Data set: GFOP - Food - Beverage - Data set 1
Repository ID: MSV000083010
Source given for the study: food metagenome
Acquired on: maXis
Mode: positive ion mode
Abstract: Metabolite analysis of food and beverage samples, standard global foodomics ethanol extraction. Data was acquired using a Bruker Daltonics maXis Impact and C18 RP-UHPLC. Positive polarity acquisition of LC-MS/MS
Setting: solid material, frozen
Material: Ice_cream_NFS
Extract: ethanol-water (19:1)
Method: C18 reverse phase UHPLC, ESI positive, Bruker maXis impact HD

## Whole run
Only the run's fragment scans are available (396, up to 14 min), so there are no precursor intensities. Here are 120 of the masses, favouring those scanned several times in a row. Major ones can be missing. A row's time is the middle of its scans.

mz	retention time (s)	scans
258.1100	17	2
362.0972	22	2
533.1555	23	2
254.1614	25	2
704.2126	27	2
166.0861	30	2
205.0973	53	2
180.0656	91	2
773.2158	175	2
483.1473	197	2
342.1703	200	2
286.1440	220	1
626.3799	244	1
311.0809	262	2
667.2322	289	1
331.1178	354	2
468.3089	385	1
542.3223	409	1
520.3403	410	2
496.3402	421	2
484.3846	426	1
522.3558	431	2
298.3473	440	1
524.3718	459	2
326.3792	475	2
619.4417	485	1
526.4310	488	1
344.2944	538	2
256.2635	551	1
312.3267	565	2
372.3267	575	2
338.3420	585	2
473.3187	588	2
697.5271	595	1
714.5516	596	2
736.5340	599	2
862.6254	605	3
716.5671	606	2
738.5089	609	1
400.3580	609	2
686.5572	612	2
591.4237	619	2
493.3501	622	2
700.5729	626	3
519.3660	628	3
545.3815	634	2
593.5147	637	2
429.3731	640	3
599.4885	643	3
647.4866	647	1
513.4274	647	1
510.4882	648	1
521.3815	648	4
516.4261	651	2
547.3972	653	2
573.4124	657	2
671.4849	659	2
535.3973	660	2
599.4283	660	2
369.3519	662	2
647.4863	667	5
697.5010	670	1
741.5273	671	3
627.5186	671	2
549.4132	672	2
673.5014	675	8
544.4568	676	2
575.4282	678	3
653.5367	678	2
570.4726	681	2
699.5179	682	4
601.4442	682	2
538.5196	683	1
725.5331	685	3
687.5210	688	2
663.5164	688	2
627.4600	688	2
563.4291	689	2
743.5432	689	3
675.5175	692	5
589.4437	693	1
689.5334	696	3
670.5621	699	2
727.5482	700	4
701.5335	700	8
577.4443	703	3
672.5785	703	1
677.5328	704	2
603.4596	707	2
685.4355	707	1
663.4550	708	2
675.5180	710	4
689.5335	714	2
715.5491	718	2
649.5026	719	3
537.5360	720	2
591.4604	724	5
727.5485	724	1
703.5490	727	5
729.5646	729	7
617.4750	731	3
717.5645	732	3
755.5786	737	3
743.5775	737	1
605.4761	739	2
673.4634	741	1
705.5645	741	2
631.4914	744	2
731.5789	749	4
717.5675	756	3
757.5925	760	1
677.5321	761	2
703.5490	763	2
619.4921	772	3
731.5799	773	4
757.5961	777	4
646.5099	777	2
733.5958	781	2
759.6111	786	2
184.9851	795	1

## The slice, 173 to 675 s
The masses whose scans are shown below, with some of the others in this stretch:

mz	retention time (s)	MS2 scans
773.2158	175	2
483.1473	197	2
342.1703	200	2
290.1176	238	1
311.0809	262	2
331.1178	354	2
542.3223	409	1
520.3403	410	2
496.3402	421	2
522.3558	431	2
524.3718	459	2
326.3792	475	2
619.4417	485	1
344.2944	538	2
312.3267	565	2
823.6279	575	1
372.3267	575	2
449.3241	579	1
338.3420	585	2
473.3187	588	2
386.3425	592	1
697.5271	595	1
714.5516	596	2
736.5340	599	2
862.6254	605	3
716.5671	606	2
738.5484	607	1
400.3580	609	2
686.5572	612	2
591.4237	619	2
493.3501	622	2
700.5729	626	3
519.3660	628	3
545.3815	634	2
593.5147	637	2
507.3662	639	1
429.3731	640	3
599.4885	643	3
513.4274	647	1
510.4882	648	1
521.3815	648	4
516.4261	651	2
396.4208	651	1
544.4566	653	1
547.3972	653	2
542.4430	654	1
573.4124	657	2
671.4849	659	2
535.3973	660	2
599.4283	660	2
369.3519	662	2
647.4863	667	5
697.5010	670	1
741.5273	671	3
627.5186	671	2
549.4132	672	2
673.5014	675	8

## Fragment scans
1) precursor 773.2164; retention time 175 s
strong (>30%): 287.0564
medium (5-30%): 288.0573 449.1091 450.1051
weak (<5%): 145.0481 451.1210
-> Best ion formula, uncertain: C33H41O21+. This scan alone may not settle the call.

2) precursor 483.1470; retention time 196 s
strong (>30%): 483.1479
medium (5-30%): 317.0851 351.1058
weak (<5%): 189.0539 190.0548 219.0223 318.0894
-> C20H28NaO12+; most likely C20H28O12 as [M+Na]+. No structure assigned. Likely class: Organooxygen compounds.
Structure candidates for C20H28O12 [M+Na]+, most likely first: 0.11 Apiopaeonoside, COc1ccc(C(C)=O)c(OC2OC(COC3OCC(O)(CO)C3O)C(O)C(O)C2O)c1 | 0.04 Paeonolide, COc1ccc(C(C)=O)c(OC2OC(COC3OCC(O)C(O)C3O)C(O)C(O)C2O)c1 | 0.85 not listed

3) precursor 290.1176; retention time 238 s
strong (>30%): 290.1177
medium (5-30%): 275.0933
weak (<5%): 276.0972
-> Best ion formula, uncertain: C19H16NO2+. Another ion of the same compound would help confirm this.

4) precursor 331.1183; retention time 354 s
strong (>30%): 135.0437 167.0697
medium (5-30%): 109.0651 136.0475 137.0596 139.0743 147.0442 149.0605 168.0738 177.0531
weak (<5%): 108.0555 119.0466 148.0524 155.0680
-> Tentatively COc1cc(OC)c2c(c1)OC(c1ccc3c(c1)OCO3)C(O)C2 (C18H18O6, [M+H]+).
Structure candidates for C18H18O6 [M+H]+, most likely first: 0.68 COc1cc(OC)c2c(c1)OC(c1ccc3c(c1)OCO3)C(O)C2 | 0.04 COc1cc(O)c(CC2OC2c2ccc3c(c2)OCO3)c(OC)c1 | 0.28 not listed

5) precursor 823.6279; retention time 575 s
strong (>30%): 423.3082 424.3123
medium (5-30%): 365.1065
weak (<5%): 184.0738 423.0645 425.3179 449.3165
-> Best ion formula, uncertain: C46H88NaO10+.

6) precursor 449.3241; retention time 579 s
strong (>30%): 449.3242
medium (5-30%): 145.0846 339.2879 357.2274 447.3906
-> Best ion formula, uncertain: C25H46NaO5+.

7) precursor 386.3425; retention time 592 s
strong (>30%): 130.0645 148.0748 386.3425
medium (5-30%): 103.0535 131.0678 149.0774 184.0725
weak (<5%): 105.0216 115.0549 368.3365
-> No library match. No confident formula. Low-mass fragments fit 130.0645 C9H8N+, 103.0535 C8H7+. Commonly read as 130.0645 (indole methylene), though other structures fit.

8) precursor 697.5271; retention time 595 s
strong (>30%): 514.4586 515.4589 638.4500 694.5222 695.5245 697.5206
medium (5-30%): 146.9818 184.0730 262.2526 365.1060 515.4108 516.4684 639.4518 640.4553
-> Composition C37H75N2NaO6P+; not identified further.

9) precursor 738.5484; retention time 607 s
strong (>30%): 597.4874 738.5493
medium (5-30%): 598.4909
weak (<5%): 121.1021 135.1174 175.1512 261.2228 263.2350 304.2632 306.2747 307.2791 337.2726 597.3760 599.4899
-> A weak lead: HexCer 34:1;O3, C40H77NO9, [M+Na]+. Another ion of the same compound would help confirm this.

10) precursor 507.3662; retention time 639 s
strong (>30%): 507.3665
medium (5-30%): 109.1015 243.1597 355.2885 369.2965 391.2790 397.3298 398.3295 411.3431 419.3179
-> Best ion formula, uncertain: C28H52NaO6+.

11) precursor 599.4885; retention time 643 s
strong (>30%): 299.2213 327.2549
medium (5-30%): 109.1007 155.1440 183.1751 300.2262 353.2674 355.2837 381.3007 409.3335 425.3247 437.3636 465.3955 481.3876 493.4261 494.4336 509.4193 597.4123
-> Best ion formula, uncertain: C35H67O7+.

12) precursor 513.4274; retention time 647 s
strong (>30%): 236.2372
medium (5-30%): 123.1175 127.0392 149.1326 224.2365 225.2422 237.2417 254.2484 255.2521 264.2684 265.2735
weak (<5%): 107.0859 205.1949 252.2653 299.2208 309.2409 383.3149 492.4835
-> Best ion formula, uncertain: C29H57N2O5+.

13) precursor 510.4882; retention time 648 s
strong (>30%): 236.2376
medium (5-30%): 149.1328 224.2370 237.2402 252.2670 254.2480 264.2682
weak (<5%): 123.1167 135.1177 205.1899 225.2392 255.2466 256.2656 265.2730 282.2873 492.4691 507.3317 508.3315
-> Likely the lipid Cer 32:1;O2 (C32H63NO3, [M+H]+).

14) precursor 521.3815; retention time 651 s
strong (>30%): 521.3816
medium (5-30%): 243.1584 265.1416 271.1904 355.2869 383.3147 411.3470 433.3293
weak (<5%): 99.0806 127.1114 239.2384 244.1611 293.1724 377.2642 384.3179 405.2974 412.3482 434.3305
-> Best ion formula, uncertain: C29H54NaO6+.

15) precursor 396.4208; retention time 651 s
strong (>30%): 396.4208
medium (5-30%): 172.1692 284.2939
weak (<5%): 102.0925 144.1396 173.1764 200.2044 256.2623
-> [M+H]+ of C26H53NO; a weak lead is N-octyloctadecanamide, CCCCCCCCCCCCCCCCCC(=O)NCCCCCCCC or something close to it. Likely class: Fatty Acyls.
Structure candidates for C26H53NO [M+H]+, most likely first: 0.13 N-octyloctadecanamide, CCCCCCCCCCCCCCCCCC(=O)NCCCCCCCC | 0.12 N-hexadecyldecanamide, CCCCCCCCCCCCCCCCNC(=O)CCCCCCCCC | 0.07 16-methyl-N-octylheptadecanamide, CCCCCCCCNC(=O)CCCCCCCCCCCCCCC(C)C | 0.04 N,N-dioctyldecanamide, CCCCCCCCCC(=O)N(CCCCCCCC)CCCCCCCC | 0.64 not listed

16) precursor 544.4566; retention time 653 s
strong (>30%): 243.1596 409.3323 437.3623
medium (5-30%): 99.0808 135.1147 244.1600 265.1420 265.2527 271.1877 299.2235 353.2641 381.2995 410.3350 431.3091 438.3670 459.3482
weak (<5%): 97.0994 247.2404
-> Best ion formula, uncertain: C31H62NO6+.

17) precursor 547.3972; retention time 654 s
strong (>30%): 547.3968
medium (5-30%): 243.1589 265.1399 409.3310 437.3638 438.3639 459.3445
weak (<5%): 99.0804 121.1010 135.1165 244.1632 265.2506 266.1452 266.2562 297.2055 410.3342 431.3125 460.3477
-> Best ion formula, uncertain: C31H56NaO6+.

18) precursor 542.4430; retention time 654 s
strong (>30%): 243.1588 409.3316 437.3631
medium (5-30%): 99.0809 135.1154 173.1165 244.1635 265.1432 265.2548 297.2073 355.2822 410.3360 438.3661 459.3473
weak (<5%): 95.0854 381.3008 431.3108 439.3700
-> Best ion formula, uncertain: C31H60NO6+.

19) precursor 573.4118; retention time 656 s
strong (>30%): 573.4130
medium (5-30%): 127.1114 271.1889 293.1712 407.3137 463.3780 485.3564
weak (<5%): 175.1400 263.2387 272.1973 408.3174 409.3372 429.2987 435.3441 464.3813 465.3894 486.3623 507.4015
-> Best ion formula, uncertain: C33H58NaO6+.

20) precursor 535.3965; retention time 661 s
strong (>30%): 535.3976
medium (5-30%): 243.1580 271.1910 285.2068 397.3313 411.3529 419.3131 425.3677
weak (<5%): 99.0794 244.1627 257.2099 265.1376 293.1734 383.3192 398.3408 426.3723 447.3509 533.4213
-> Composition C30H56NaO6+; not identified further. This scan alone may not settle the call.

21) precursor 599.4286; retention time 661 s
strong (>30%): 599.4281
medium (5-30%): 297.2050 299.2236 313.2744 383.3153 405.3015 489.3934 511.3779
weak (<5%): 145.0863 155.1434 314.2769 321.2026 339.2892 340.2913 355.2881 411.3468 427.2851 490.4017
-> Best ion formula, uncertain: C35H60NaO6+.

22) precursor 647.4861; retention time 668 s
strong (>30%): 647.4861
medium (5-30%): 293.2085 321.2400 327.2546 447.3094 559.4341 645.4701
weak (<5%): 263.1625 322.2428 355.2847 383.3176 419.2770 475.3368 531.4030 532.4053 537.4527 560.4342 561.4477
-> Best ion formula, uncertain: C37H68NaO7+. This scan alone may not settle the call.

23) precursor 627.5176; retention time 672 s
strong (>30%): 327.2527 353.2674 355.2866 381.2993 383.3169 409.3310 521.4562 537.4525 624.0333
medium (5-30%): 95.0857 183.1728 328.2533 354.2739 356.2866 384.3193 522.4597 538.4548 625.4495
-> Best ion formula, uncertain: C37H71O7+. This scan alone may not settle the call.

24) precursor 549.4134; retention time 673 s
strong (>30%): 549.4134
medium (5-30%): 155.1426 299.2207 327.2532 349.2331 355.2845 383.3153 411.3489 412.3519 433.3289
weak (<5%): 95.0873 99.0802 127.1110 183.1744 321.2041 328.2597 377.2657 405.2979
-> Best ion formula, uncertain: C31H58NaO6+.

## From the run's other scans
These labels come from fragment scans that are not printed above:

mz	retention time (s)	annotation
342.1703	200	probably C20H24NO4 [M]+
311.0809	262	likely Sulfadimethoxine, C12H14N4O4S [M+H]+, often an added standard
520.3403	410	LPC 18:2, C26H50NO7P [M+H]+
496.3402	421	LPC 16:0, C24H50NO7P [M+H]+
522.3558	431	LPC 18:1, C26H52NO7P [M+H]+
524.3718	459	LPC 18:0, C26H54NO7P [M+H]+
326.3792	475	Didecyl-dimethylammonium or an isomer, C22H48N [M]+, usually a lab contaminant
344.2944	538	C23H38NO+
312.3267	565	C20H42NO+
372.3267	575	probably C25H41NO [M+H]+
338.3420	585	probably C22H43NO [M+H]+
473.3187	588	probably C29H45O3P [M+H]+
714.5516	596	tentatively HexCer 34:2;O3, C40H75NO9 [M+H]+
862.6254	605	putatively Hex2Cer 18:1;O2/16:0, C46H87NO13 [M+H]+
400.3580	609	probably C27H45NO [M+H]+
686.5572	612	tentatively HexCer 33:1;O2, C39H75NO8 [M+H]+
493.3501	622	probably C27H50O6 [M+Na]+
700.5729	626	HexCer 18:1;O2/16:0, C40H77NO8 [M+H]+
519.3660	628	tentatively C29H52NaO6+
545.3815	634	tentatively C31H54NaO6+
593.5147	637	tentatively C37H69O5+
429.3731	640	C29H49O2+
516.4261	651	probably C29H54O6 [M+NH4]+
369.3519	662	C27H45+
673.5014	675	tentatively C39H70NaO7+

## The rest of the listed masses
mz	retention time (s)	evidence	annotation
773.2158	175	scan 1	tentatively C33H41O21+
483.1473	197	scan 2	probably C20H28O12 [M+Na]+
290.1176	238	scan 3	tentatively C19H16NO2+
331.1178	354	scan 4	tentatively COc1cc(OC)c2c(c1)OC(c1ccc3c(c1)OCO3)C(O)C2, C18H18O6 [M+H]+
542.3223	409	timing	probably [M+Na]+ of the molecule that gives 520.3403 (LPC 18:2)
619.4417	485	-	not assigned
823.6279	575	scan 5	tentatively C46H88NaO10+
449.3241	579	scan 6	tentatively C25H46NaO5+
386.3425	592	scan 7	not assigned
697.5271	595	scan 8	C37H75N2NaO6P+
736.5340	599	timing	probably [M+Na]+ of the molecule that gives 714.5516 (tentatively HexCer 34:2;O3)
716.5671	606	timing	probably [M+H]+ of the molecule that gives 738.5484 (tentatively HexCer 34:1;O3)
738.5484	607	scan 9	tentatively HexCer 34:1;O3, C40H77NO9 [M+Na]+
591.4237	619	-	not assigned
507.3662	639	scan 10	tentatively C28H52NaO6+
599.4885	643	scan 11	tentatively C35H67O7+
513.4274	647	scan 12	tentatively C29H57N2O5+
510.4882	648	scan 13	likely Cer 32:1;O2, C32H63NO3 [M+H]+
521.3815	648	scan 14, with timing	probably [M+Na]+ of the molecule that gives 516.4261 (C29H54O6)
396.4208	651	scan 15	tentatively N-octyloctadecanamide or an isomer, C26H53NO [M+H]+, usually a lab contaminant
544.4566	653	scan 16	tentatively C31H62NO6+
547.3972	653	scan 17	tentatively C31H56NaO6+
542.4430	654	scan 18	tentatively C31H60NO6+
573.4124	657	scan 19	tentatively C33H58NaO6+
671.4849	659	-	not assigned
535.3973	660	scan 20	probably C30H56NaO6+
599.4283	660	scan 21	tentatively C35H60NaO6+
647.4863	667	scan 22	tentatively C37H68NaO7+
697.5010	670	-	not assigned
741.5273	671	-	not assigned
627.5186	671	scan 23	tentatively C37H71O7+
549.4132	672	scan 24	tentatively C31H58NaO6+

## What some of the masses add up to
- At 410 s, 2 masses probably come from one molecule, LPC 18:2 (C26H50NO7P): 520.3403 [M+H]+ and 542.3223 [M+Na]+.
- At 596 s, 2 masses probably come from one molecule, tentatively HexCer 34:2;O3 (C40H75NO9): 714.5516 [M+H]+ and 736.5340 [M+Na]+.
- At 607 s, 2 masses probably come from one molecule, tentatively HexCer 34:1;O3 (C40H77NO9): 738.5484 [M+Na]+ and 716.5671 [M+H]+.
- At 651 s, 2 masses probably come from one molecule, C29H54O6: 516.4261 [M+NH4]+ and 521.3815 [M+Na]+.